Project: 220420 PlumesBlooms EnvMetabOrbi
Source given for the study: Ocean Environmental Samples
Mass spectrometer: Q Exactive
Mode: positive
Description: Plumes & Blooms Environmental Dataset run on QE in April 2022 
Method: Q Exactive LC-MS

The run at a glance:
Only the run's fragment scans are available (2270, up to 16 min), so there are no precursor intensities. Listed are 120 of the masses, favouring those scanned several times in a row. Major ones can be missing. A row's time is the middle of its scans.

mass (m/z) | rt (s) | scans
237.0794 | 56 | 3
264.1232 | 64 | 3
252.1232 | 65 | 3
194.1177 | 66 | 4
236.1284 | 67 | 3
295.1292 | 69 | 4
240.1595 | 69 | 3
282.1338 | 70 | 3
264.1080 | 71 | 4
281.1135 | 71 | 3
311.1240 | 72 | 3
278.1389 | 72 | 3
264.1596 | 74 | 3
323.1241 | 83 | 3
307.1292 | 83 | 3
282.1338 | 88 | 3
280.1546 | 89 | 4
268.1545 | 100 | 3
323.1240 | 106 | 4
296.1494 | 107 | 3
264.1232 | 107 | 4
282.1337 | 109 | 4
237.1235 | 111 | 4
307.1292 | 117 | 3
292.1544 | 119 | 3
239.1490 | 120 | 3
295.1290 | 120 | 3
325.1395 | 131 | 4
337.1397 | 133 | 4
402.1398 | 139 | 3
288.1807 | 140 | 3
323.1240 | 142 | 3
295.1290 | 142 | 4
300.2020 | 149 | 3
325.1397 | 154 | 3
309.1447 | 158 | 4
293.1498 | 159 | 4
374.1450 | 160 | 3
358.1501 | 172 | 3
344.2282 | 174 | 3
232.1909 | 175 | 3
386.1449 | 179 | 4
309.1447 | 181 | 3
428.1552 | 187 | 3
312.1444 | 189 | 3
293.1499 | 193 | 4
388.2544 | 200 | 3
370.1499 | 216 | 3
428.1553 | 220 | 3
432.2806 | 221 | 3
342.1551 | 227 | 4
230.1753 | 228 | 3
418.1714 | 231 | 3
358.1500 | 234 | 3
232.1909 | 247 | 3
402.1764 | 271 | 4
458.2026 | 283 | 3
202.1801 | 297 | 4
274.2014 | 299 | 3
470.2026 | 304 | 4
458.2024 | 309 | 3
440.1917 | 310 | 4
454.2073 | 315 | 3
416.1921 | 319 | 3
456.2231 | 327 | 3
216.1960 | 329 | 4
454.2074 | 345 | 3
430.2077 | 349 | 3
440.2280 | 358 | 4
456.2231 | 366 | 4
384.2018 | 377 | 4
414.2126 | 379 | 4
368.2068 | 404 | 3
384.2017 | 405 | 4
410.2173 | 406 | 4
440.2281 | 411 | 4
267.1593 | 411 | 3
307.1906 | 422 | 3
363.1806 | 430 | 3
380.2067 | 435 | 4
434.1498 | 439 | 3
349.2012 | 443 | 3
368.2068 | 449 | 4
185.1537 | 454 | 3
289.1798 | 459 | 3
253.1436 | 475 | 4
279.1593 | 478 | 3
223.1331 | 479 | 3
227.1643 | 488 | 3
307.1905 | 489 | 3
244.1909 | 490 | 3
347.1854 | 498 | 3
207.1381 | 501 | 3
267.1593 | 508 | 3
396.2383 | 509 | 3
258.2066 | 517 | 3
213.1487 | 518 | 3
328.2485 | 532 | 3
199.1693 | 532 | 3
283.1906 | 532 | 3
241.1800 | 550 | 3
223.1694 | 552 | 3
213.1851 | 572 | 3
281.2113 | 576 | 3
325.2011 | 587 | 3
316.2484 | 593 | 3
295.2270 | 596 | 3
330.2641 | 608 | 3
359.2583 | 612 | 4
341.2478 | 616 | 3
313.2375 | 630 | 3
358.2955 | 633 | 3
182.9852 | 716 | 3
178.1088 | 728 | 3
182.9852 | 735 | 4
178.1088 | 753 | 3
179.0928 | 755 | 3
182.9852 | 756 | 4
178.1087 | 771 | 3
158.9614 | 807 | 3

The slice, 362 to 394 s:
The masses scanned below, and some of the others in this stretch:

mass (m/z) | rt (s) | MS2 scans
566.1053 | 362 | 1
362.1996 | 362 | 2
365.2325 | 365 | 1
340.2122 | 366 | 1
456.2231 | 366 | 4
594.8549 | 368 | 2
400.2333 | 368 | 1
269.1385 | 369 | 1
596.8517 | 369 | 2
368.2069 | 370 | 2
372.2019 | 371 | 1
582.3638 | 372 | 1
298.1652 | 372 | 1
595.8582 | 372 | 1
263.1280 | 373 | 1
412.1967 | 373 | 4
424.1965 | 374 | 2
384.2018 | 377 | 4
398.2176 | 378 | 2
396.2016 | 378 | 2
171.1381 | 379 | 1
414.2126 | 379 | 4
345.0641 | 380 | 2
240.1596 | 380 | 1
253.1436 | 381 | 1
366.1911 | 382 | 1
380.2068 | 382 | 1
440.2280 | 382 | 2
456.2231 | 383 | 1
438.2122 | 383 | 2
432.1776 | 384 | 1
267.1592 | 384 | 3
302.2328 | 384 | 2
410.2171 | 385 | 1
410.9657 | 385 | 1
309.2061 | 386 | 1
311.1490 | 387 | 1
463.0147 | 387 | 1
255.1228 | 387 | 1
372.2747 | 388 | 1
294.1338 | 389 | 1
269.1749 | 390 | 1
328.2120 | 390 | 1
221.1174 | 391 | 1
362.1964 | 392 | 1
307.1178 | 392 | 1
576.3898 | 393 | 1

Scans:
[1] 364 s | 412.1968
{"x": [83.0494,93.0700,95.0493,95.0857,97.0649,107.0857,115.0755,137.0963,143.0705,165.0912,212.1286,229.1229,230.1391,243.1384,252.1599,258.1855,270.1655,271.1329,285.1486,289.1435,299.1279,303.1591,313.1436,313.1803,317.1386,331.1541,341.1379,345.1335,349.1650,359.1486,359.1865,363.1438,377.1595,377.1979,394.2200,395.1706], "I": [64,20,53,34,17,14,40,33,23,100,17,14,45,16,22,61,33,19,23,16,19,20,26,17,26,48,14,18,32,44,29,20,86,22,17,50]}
Ion formula C20H30NO8+; adduct and structure open.
Peaks:
395.1706 C20H27O8+ loss of NH3
377.1595 C20H25O7+ loss of H2O + NH3
363.1438 C19H23O7+
359.1486 C20H23O6+ loss of 2 H2O + NH3
349.1650 C19H25O6+ loss of CH5NO2
345.1335 C19H21O6+
341.1379 C20H21O5+
331.1541 C19H23O5+
317.1386 C18H21O5+
313.1436 C19H21O4+
303.1591 C18H23O4+ loss of C2H7NO4
299.1279 C18H19O4+
289.1435 C17H21O4+ loss of C3H9NO4
285.1486 C18H21O3+
271.1329 C17H19O3+
258.1855 C17H24NO+ loss of C3H6O7
252.1599 C14H22NO3+ loss of C6H8O5
243.1384 C16H19O2+ loss of C4H11NO6
230.1391 C11H20NO4+ loss of C9H10O4
229.1229 C15H17O2+ loss of C5H13NO6
212.1286 C11H18NO3+
165.0912 C10H13O2+
143.0705 C7H11O3+
137.0963 C9H13O+
115.0755 C6H11O2+
107.0857 C8H11+
97.0649 C6H9O+
95.0857 C7H11+
95.0493 C6H7O+
93.0700 C7H9+
83.0494 C5H7O+

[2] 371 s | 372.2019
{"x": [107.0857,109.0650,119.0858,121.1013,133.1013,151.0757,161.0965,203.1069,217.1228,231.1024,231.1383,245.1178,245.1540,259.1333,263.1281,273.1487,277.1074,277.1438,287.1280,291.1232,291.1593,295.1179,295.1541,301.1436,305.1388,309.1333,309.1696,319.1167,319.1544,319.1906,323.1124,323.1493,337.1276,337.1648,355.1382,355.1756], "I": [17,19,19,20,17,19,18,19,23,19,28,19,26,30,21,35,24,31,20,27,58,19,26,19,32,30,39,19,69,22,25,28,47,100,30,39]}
Ion C18H30NO7+, likely [M+NH4]+ of C18H26O7; structure open.
Peaks:
355.1756 C18H27O7+ loss of NH3
337.1648 C18H25O6+ loss of H2O + NH3
323.1493 C17H23O6+
319.1544 C18H23O5+ loss of 2 H2O + NH3
309.1696 C17H25O5+ loss of CH5NO2
309.1333 C16H21O6+
305.1388 C17H21O5+
301.1436 C18H21O4+
295.1541 C16H23O5+ loss of C2H7NO2
295.1179 C15H19O6+
291.1593 C17H23O4+
291.1232 C16H19O5+
287.1280 C17H19O4+
277.1438 C16H21O4+
277.1074 C15H17O5+
273.1487 C17H21O3+
263.1281 C15H19O4+
259.1333 C16H19O3+
245.1540 C16H21O2+
245.1178 C15H17O3+
231.1383 C15H19O2+
203.1069 C13H15O2+
161.0965 C11H13O+
151.0757 C9H11O2+
119.0858 C9H11+
109.0650 C7H9O+
107.0857 C8H11+

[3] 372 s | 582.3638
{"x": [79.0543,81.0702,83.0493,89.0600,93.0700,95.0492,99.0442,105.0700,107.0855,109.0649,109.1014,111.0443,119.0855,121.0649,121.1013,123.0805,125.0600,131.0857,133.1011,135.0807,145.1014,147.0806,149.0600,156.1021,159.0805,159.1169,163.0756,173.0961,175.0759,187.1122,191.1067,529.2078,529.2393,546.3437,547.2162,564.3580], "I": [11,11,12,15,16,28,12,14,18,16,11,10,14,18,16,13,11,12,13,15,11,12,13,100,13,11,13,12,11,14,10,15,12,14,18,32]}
Best ion formula, uncertain: C31H52NO9+.
Peaks:
546.3437 C31H48NO7+ loss of 2 H2O
191.1067 C12H15O2+
187.1122 C13H15O+
175.0759 C11H11O2+
173.0961 C12H13O+
163.0756 C10H11O2+
159.1169 C12H15+
159.0805 C11H11O+
156.1021 C8H14NO2+
149.0600 C9H9O2+
147.0806 C10H11O+
135.0807 C9H11O+
131.0857 C10H11+
125.0600 C7H9O2+
123.0805 C8H11O+
121.0649 C8H9O+
119.0855 C9H11+
111.0443 C6H7O2+
109.1014 C8H13+
109.0649 C7H9O+
107.0855 C8H11+
105.0700 C8H9+
99.0442 C5H7O2+
95.0492 C6H7O+
93.0700 C7H9+
83.0493 C5H7O+
81.0702 C6H9+
79.0543 C6H7+

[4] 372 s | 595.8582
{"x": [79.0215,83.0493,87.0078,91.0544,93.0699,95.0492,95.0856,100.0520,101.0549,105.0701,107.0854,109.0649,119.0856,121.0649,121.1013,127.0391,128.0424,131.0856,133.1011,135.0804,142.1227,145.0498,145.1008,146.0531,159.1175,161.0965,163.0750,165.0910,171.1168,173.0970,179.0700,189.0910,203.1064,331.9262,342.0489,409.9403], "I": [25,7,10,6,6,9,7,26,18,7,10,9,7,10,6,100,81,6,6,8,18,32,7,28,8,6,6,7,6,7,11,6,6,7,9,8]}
Fragments with one fitting formula: 171.1168 C13H15+, 145.0498 C6H9O4+, 142.1227 C8H16NO+, 135.0804 C9H11O+, 131.0856 C10H11+, 127.0391 C6H7O3+, 121.0649 C8H9O+, 119.0856 C9H11+, 109.0649 C7H9O+, 107.0854 C8H11+, 105.0701 C8H9+, 95.0856 C7H11+, 95.0492 C6H7O+, 93.0699 C7H9+, 91.0544 C7H7+, 87.0078 C3H3O3+, 83.0493 C5H7O+.

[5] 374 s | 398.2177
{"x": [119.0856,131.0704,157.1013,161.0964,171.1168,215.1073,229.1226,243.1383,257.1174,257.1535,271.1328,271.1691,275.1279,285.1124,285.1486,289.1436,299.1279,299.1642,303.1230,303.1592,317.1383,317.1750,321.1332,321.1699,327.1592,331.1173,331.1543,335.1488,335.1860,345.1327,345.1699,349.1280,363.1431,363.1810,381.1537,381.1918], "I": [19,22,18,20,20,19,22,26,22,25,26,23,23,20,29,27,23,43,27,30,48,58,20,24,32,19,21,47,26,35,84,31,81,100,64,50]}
Ion C20H32NO7+, likely [M+NH4]+ of C20H28O7; structure open.
Peaks:
381.1918 C20H29O7+ loss of NH3
363.1810 C20H27O6+ loss of H2O + NH3
345.1699 C20H25O5+ loss of 2 H2O + NH3
335.1860 C19H27O5+ loss of CH5NO2
335.1488 C18H23O6+
331.1543 C19H23O5+
327.1592 C20H23O4+
321.1699 C18H25O5+ loss of C2H7NO2
321.1332 C17H21O6+
317.1750 C19H25O4+
317.1383 C18H21O5+
303.1592 C18H23O4+
303.1230 C17H19O5+
299.1642 C19H23O3+
299.1279 C18H19O4+
289.1436 C17H21O4+
285.1486 C18H21O3+
285.1124 C17H17O4+
271.1691 C18H23O2+
271.1328 C17H19O3+
257.1535 C17H21O2+
215.1073 C14H15O2+
171.1168 C13H15+
161.0964 C11H13O+
157.1013 C12H13+
131.0704 C6H11O3+
119.0856 C9H11+

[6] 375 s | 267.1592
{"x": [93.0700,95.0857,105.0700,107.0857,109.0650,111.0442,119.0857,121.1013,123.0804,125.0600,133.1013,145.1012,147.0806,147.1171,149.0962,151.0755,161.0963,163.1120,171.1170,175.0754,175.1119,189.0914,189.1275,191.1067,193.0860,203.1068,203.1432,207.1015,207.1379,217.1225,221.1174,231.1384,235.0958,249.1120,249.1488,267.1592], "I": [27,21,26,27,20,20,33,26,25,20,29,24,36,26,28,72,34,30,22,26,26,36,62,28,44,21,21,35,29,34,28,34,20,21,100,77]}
Ion formula C15H23O4+; adduct and structure open.
Peaks:
267.1592 C15H23O4+ precursor
249.1488 C15H21O3+ loss of H2O
231.1384 C15H19O2+ loss of 2 H2O
221.1174 C13H17O3+ loss of C2H6O
217.1225 C14H17O2+
207.1379 C13H19O2+ loss of C2H4O2
207.1015 C12H15O3+ loss of C3H8O
203.1432 C14H19O+ loss of CH2O2 + H2O
203.1068 C13H15O2+
193.0860 C11H13O3+ loss of C4H10O
191.1067 C12H15O2+ loss of C3H8O2
189.1275 C13H17O+ loss of C2H6O3
189.0914 C12H13O2+
175.1119 C12H15O+ loss of C3H8O3
171.1170 C13H15+
163.1120 C11H15O+ loss of C4H8O3
161.0963 C11H13O+ loss of C4H10O3
151.0755 C9H11O2+ loss of C6H12O2
149.0962 C10H13O+ loss of C5H10O3
147.1171 C11H15+ loss of C4H8O4
147.0806 C10H11O+ loss of C5H12O3
125.0600 C7H9O2+ loss of C8H14O2
123.0804 C8H11O+ loss of C7H12O3
119.0857 C9H11+ loss of C6H12O4
111.0442 C6H7O2+ loss of C9H16O2
109.0650 C7H9O+ loss of C8H14O3
107.0857 C8H11+ loss of C7H12O4
105.0700 C8H9+ loss of C7H14O4
95.0857 C7H11+ loss of C8H12O4
93.0700 C7H9+ loss of C8H14O4

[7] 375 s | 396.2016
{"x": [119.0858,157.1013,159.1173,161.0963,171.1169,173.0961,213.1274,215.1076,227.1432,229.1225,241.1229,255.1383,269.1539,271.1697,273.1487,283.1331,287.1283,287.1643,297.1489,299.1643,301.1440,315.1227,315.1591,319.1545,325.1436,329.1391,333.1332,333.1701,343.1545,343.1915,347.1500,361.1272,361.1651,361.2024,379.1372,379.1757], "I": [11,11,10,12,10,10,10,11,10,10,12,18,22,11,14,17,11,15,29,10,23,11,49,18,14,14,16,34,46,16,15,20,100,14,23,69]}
Ion C20H30NO7+, likely [M+NH4]+ of C20H26O7; structure open.
Peaks:
379.1757 C20H27O7+ loss of NH3
361.1651 C20H25O6+ loss of H2O + NH3
347.1500 C19H23O6+
343.1545 C20H23O5+ loss of 2 H2O + NH3
333.1701 C19H25O5+ loss of CH5NO2
333.1332 C18H21O6+
329.1391 C19H21O5+
325.1436 C20H21O4+
319.1545 C18H23O5+ loss of C2H7NO2
315.1591 C19H23O4+
315.1227 C18H19O5+
301.1440 C18H21O4+
299.1643 C19H23O3+
297.1489 C19H21O3+
287.1643 C18H23O3+ loss of C2H7NO4
287.1283 C17H19O4+
283.1331 C18H19O3+
273.1487 C17H21O3+ loss of C3H9NO4
271.1697 C18H23O2+ loss of C2H7NO5
269.1539 C18H21O2+
255.1383 C17H19O2+
229.1225 C15H17O2+ loss of C5H13NO5
227.1432 C16H19O+ loss of C4H11NO6
215.1076 C14H15O2+ loss of C6H15NO5
213.1274 C15H17O+ loss of C5H13NO6
173.0961 C12H13O+
171.1169 C13H15+
161.0963 C11H13O+
159.1173 C12H15+
157.1013 C12H13+
119.0858 C9H11+

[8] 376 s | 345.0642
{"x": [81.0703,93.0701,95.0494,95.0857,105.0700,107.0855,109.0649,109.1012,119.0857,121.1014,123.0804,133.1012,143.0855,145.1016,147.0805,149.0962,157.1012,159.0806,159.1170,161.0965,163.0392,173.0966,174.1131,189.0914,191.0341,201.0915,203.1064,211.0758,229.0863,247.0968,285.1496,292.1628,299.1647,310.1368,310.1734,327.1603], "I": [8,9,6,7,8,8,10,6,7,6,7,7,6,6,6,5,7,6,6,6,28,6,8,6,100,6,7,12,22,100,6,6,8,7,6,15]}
Ion C14H17O8S+, likely [M+H]+ of C14H16O8S; structure open.
Peaks:
247.0968 C14H15O4+ loss of H2O4S
203.1064 C13H15O2+ loss of CH2O6S
201.0915 C13H13O2+ loss of CH4O6S
191.0341 C10H7O4+ loss of C4H10O4S
189.0914 C12H13O2+ loss of C2H4O6S
173.0966 C12H13O+ loss of C2H4O7S
163.0392 C9H7O3+ loss of C5H10O5S
161.0965 C11H13O+ loss of C3H4O7S
159.1170 C12H15+ loss of C2H2O8S
159.0806 C11H11O+ loss of C3H6O7S
157.1012 C12H13+ loss of C2H4O8S
149.0962 C10H13O+ loss of C4H4O7S
147.0805 C10H11O+ loss of C4H6O7S
143.0855 C11H11+
123.0804 C8H11O+
119.0857 C9H11+
109.1012 C8H13+
109.0649 C7H9O+
107.0855 C8H11+
105.0700 C8H9+
95.0857 C7H11+
95.0494 C6H7O+
93.0701 C7H9+
81.0703 C6H9+

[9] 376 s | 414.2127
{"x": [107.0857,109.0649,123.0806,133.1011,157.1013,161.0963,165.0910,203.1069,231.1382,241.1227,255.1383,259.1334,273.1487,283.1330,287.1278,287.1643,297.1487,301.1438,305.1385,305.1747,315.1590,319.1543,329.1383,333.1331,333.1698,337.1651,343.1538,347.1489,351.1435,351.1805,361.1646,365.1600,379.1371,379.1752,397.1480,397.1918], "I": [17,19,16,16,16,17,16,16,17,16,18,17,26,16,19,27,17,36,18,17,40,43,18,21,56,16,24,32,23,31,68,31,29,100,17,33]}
Ion C20H32NO8+, likely [M+NH4]+ of C20H28O8; structure open.
Peaks:
379.1752 C20H27O7+ loss of H2O + NH3
365.1600 C19H25O7+
361.1646 C20H25O6+ loss of 2 H2O + NH3
351.1805 C19H27O6+ loss of CH5NO2
351.1435 C18H23O7+
347.1489 C19H23O6+
343.1538 C20H23O5+
337.1651 C18H25O6+ loss of C2H7NO2
333.1698 C19H25O5+
333.1331 C18H21O6+
329.1383 C19H21O5+
319.1543 C18H23O5+
315.1590 C19H23O4+
305.1747 C18H25O4+ loss of C2H7NO4
305.1385 C17H21O5+
301.1438 C18H21O4+
297.1487 C19H21O3+
287.1643 C18H23O3+
287.1278 C17H19O4+
283.1330 C18H19O3+
273.1487 C17H21O3+
255.1383 C17H19O2+
231.1382 C15H19O2+ loss of C5H13NO6
203.1069 C13H15O2+
165.0910 C10H13O2+
161.0963 C11H13O+
157.1013 C12H13+
123.0806 C8H11O+
109.0649 C7H9O+
107.0857 C8H11+

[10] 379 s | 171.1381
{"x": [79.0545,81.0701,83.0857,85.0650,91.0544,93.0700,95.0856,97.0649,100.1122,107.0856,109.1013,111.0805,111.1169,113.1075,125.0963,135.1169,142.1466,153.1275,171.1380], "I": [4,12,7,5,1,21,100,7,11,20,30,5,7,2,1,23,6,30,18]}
Ion C10H19O2+, likely [M+H]+ of C10H18O2; structure open.
Candidates for C10H18O2 [M+H]+, with the chance of each:
3-propan-2-ylheptane-2,6-dione, CC(=O)CCC(C(C)=O)C(C)C (21%)
delta-Decalactone, CCCCCC1CCCC(=O)O1 (8%)
decane-2,9-dione, CC(=O)CCCCCCC(C)=O (4%)
none of these (67%)
Peaks:
171.1380 C10H19O2+ precursor
153.1275 C10H17O+ loss of H2O
135.1169 C10H15+ loss of 2 H2O
111.1169 C8H15+ loss of C2H4O2
111.0805 C7H11O+ loss of C3H8O
109.1013 C8H13+ loss of C2H6O2
107.0856 C8H11+
97.0649 C6H9O+ loss of C4H10O
95.0856 C7H11+ loss of C3H8O2
93.0700 C7H9+
85.0650 C5H9O+ loss of C5H10O
83.0857 C6H11+ loss of C4H8O2
81.0701 C6H9+ loss of C4H10O2
79.0545 C6H7+

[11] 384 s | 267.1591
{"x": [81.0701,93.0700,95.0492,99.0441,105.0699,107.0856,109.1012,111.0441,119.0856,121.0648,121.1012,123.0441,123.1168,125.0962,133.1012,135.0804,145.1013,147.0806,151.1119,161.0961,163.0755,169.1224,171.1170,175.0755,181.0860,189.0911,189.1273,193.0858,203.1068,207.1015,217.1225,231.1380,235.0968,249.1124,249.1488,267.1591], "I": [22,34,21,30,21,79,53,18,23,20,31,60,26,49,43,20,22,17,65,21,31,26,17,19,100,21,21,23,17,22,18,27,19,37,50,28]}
Ion formula C15H23O4+; adduct and structure open.
Peaks:
267.1591 C15H23O4+ precursor
249.1488 C15H21O3+ loss of H2O
231.1380 C15H19O2+ loss of 2 H2O
217.1225 C14H17O2+
207.1015 C12H15O3+ loss of C3H8O
203.1068 C13H15O2+
193.0858 C11H13O3+ loss of C4H10O
189.1273 C13H17O+ loss of C2H6O3
189.0911 C12H13O2+
181.0860 C10H13O3+ loss of C5H10O
171.1170 C13H15+
169.1224 C10H17O2+ loss of C5H6O2
163.0755 C10H11O2+ loss of C5H12O2
161.0961 C11H13O+ loss of C4H10O3
151.1119 C10H15O+ loss of C5H8O3
147.0806 C10H11O+ loss of C5H12O3
135.0804 C9H11O+ loss of C6H12O3
125.0962 C8H13O+ loss of C7H10O3
123.1168 C9H15+ loss of C6H8O4
123.0441 C7H7O2+ loss of C8H16O2
121.0648 C8H9O+ loss of C7H14O3
119.0856 C9H11+ loss of C6H12O4
111.0441 C6H7O2+ loss of C9H16O2
109.1012 C8H13+ loss of C7H10O4
107.0856 C8H11+ loss of C7H12O4
105.0699 C8H9+ loss of C7H14O4
99.0441 C5H7O2+ loss of C10H16O2
95.0492 C6H7O+ loss of C9H16O3
93.0700 C7H9+ loss of C8H14O4
81.0701 C6H9+ loss of C9H14O4

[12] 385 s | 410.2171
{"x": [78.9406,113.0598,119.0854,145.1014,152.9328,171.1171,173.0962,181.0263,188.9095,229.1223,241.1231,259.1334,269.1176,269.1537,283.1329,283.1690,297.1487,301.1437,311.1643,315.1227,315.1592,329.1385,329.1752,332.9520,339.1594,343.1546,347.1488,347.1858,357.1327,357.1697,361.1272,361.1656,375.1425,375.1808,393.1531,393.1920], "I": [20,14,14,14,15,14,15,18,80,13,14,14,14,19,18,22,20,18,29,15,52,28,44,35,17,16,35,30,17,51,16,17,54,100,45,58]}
Ion C21H32NO7+, likely [M+NH4]+ of C21H28O7; structure open.
Peaks:
393.1920 C21H29O7+ loss of NH3
375.1808 C21H27O6+ loss of H2O + NH3
361.1656 C20H25O6+
357.1697 C21H25O5+ loss of 2 H2O + NH3
347.1858 C20H27O5+ loss of CH5NO2
347.1488 C19H23O6+
343.1546 C20H23O5+
339.1594 C21H23O4+
329.1752 C20H25O4+
329.1385 C19H21O5+
315.1592 C19H23O4+
315.1227 C18H19O5+
311.1643 C20H23O3+
301.1437 C18H21O4+
297.1487 C19H21O3+
283.1690 C19H23O2+
283.1329 C18H19O3+
269.1537 C18H21O2+
259.1334 C16H19O3+ loss of C5H13NO4
229.1223 C15H17O2+ loss of C6H15NO5
173.0962 C12H13O+
171.1171 C13H15+
119.0854 C9H11+
113.0598 C6H9O2+

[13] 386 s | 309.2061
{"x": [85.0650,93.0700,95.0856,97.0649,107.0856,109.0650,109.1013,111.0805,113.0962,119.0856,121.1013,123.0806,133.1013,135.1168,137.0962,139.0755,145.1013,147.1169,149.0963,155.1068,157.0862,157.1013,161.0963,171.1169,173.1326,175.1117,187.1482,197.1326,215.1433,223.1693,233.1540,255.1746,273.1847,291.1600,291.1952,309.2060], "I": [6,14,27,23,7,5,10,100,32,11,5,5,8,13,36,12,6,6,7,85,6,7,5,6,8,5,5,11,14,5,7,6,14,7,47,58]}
Ion formula C18H29O4+; adduct and structure open.
Peaks:
309.2060 C18H29O4+ precursor
291.1952 C18H27O3+ loss of H2O
273.1847 C18H25O2+ loss of 2 H2O
255.1746 C18H23O+ loss of 3 H2O
233.1540 C15H21O2+ loss of C3H8O2
223.1693 C14H23O2+ loss of C4H6O2
215.1433 C15H19O+
197.1326 C15H17+
187.1482 C14H19+ loss of C4H10O4
175.1117 C12H15O+ loss of C6H14O3
173.1326 C13H17+ loss of C5H12O4
161.0963 C11H13O+ loss of C7H16O3
157.1013 C12H13+
157.0862 C8H13O3+ loss of C10H16O
155.1068 C9H15O2+ loss of C9H14O2
149.0963 C10H13O+ loss of C8H16O3
147.1169 C11H15+ loss of C7H14O4
139.0755 C8H11O2+ loss of C10H18O2
137.0962 C9H13O+ loss of C9H16O3
135.1168 C10H15+ loss of C8H14O4
123.0806 C8H11O+ loss of C10H18O3
119.0856 C9H11+ loss of C9H18O4
113.0962 C7H13O+ loss of C11H16O3
111.0805 C7H11O+ loss of C11H18O3
109.1013 C8H13+
109.0650 C7H9O+
107.0856 C8H11+
97.0649 C6H9O+
95.0856 C7H11+
93.0700 C7H9+
85.0650 C5H9O+

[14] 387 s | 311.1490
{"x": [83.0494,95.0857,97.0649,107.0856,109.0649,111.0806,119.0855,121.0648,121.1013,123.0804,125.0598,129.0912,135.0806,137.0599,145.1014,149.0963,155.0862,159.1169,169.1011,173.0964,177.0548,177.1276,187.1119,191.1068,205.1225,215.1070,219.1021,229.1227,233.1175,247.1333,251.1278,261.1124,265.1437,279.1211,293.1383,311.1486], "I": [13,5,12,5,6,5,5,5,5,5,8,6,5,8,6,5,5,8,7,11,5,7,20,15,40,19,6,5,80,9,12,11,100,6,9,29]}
Ion formula C16H23O6+; adduct and structure open.
Peaks:
311.1486 C16H23O6+ precursor
293.1383 C16H21O5+ loss of H2O
265.1437 C15H21O4+ loss of CH2O2
261.1124 C15H17O4+
251.1278 C14H19O4+ loss of C2H4O2
247.1333 C15H19O3+ loss of CH2O2 + H2O
233.1175 C14H17O3+ loss of C2H6O3
229.1227 C15H17O2+
219.1021 C13H15O3+ loss of C3H8O3
215.1070 C14H15O2+
205.1225 C13H17O2+ loss of C3H6O4
191.1068 C12H15O2+ loss of C4H8O4
187.1119 C13H15O+ loss of C3H8O5
177.1276 C12H17O+ loss of C4H6O5
177.0548 C10H9O3+ loss of C6H14O3
173.0964 C12H13O+ loss of C4H10O5
169.1011 C13H13+
159.1169 C12H15+ loss of C4H8O6
155.0862 C12H11+
149.0963 C10H13O+ loss of C6H10O5
137.0599 C8H9O2+ loss of C8H14O4
135.0806 C9H11O+ loss of C7H12O5
129.0912 C7H13O2+ loss of C9H10O4
125.0598 C7H9O2+ loss of C9H14O4
123.0804 C8H11O+ loss of C8H12O5
121.0648 C8H9O+ loss of C8H14O5
119.0855 C9H11+ loss of C7H12O6
111.0806 C7H11O+
109.0649 C7H9O+
107.0856 C8H11+
97.0649 C6H9O+
95.0857 C7H11+
83.0494 C5H7O+

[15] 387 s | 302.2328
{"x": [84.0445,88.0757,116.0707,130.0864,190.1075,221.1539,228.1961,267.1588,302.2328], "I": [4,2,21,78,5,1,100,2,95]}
Ion formula C16H32NO4+; adduct and structure open.
Peaks:
302.2328 C16H32NO4+ precursor
228.1961 C13H26NO2+ loss of C3H6O2
190.1075 C8H16NO4+ loss of C8H16
130.0864 C6H12NO2+ loss of C10H20O2
116.0707 C5H10NO2+ loss of C11H22O2
84.0445 C4H6NO+

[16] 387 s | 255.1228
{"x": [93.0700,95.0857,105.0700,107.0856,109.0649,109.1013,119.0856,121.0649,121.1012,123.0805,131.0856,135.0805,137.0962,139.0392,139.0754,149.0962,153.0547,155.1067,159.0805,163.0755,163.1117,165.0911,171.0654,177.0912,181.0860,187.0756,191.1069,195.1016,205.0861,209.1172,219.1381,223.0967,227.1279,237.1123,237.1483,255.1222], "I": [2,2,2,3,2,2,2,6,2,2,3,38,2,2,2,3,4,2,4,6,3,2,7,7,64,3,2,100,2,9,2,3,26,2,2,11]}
Ion C13H19O5+, likely [M+H]+ of C13H18O5; structure open.
Peaks:
255.1222 C13H19O5+ precursor
227.1279 C12H19O4+ loss of CO
209.1172 C12H17O3+ loss of CH2O2
195.1016 C11H15O3+ loss of C2H4O2
181.0860 C10H13O3+ loss of C3H6O2
177.0912 C11H13O2+ loss of C2H6O3
171.0654 C8H11O4+ loss of C5H8O
163.0755 C10H11O2+ loss of C3H8O3
159.0805 C11H11O+
135.0805 C9H11O+ loss of C4H8O4
121.0649 C8H9O+ loss of C5H10O4

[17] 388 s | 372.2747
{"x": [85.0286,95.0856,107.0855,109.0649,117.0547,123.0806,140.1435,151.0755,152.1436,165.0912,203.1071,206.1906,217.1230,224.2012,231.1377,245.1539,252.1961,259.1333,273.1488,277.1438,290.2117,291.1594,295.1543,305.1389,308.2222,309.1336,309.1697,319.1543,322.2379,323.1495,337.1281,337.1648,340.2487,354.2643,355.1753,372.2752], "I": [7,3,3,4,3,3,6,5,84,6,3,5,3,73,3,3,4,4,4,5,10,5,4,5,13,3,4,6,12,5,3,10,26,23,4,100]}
Ion C20H38NO5+, likely [M+H]+ of C20H37NO5; structure open.
Peaks:
372.2752 C20H38NO5+ precursor
354.2643 C20H36NO4+ loss of H2O
340.2487 C19H34NO4+ loss of CH4O
322.2379 C19H32NO3+
308.2222 C18H30NO3+
290.2117 C18H28NO2+
252.1961 C15H26NO2+ loss of C5H12O3
224.2012 C14H26NO+ loss of C6H12O4
206.1906 C14H24N+ loss of C6H14O5
165.0912 C10H13O2+
152.1436 C10H18N+
151.0755 C9H11O2+
140.1435 C9H18N+
117.0547 C5H9O3+
109.0649 C7H9O+
85.0286 C4H5O2+

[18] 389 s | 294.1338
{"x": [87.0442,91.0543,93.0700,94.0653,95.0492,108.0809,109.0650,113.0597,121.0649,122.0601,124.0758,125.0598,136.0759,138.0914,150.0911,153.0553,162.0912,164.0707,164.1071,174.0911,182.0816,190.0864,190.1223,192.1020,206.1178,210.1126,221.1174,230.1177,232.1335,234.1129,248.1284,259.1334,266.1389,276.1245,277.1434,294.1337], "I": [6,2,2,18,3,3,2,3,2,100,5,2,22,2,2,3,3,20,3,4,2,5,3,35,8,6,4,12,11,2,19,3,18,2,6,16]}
Ion formula C15H20NO5+; adduct and structure open.
Peaks:
294.1337 C15H20NO5+ precursor
266.1389 C14H20NO4+ loss of CO
248.1284 C14H18NO3+ loss of CH2O2
232.1335 C14H18NO2+ loss of CH2O3
230.1177 C14H16NO2+ loss of CH2O2 + H2O
210.1126 C11H16NO3+ loss of C4H4O2
206.1178 C12H16NO2+ loss of C3H4O3
192.1020 C11H14NO2+ loss of C4H6O3
190.0864 C11H12NO2+ loss of C4H8O3
164.0707 C9H10NO2+ loss of C6H10O3
136.0759 C8H10NO+ loss of C7H10O4
124.0758 C7H10NO+ loss of C8H10O4
122.0601 C7H8NO+ loss of C8H12O4
94.0653 C6H8N+
87.0442 C4H7O2+

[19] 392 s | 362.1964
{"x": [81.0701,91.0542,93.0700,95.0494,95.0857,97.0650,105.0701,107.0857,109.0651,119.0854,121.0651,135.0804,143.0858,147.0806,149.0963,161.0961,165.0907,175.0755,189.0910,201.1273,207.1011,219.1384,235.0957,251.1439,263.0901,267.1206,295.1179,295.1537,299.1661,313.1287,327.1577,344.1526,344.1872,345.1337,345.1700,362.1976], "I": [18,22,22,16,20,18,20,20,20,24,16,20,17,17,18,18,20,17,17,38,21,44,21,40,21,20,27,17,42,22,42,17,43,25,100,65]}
Ion C20H28NO5+, likely [M+NH4]+ of C20H24O5; structure open.
Peaks:
362.1976 C20H28NO5+ precursor
345.1700 C20H25O5+ loss of NH3
295.1537 C16H23O5+ loss of C4H5N
251.1439 C18H19O+
219.1384 C14H19O2+ loss of C6H9NO3
207.1011 C12H15O3+ loss of C8H13NO2
201.1273 C14H17O+ loss of C6H11NO4
189.0910 C12H13O2+ loss of C8H15NO3
175.0755 C11H11O2+ loss of C9H17NO3
165.0907 C10H13O2+ loss of C10H15NO3
161.0961 C11H13O+
149.0963 C10H13O+
147.0806 C10H11O+
143.0858 C11H11+
135.0804 C9H11O+
121.0651 C8H9O+
119.0854 C9H11+
109.0651 C7H9O+
107.0857 C8H11+
105.0701 C8H9+
97.0650 C6H9O+
95.0857 C7H11+
95.0494 C6H7O+
93.0700 C7H9+
91.0542 C7H7+
81.0701 C6H9+

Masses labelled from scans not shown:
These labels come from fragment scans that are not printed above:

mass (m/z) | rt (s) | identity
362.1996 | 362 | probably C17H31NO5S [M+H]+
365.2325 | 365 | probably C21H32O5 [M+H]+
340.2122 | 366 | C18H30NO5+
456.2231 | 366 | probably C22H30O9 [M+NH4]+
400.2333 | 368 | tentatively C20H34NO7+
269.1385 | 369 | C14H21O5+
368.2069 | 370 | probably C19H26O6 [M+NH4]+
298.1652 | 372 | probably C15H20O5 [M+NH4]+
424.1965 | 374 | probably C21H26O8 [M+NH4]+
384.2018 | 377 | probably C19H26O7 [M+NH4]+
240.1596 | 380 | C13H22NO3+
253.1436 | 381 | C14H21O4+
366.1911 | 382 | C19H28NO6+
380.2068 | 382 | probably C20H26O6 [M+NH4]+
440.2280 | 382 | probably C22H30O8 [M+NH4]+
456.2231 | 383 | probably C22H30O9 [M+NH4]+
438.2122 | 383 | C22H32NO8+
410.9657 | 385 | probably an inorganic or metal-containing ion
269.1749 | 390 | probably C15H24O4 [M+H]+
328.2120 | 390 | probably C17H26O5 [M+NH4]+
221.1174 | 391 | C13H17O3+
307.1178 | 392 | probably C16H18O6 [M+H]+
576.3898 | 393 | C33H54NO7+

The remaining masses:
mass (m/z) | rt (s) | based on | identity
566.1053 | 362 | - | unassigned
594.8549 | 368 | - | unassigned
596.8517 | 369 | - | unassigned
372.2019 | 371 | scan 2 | probably C18H26O7 [M+NH4]+
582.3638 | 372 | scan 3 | tentatively C31H52NO9+
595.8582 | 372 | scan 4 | unassigned
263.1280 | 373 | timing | probably [M+H-H2O]+ of the molecule that gives 298.1652 (C15H20O5)
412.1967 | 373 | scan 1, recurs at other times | C20H30NO8+ (perhaps background, or a peak's tail)
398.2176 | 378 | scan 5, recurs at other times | probably C20H28O7 [M+NH4]+ (perhaps background, or a peak's tail)
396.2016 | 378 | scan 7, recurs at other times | probably C20H26O7 [M+NH4]+ (perhaps background, or a peak's tail)
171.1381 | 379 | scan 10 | probably C10H18O2 [M+H]+
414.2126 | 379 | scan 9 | probably C20H28O8 [M+NH4]+
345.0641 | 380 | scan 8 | probably C14H16O8S [M+H]+
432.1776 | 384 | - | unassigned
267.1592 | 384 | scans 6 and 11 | C15H23O4+
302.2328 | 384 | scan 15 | C16H32NO4+
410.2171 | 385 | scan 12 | probably C21H28O7 [M+NH4]+
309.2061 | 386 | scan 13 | C18H29O4+
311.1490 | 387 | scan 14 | C16H23O6+
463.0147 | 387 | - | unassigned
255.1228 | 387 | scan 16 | probably C13H18O5 [M+H]+
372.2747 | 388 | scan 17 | probably C20H37NO5 [M+H]+
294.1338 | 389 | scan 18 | C15H20NO5+
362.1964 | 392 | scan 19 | probably C20H24O5 [M+NH4]+

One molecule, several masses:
- At 372 s, 2 masses probably come from one molecule, C15H20O5: 298.1652 [M+NH4]+ and 263.1280 [M+H-H2O]+.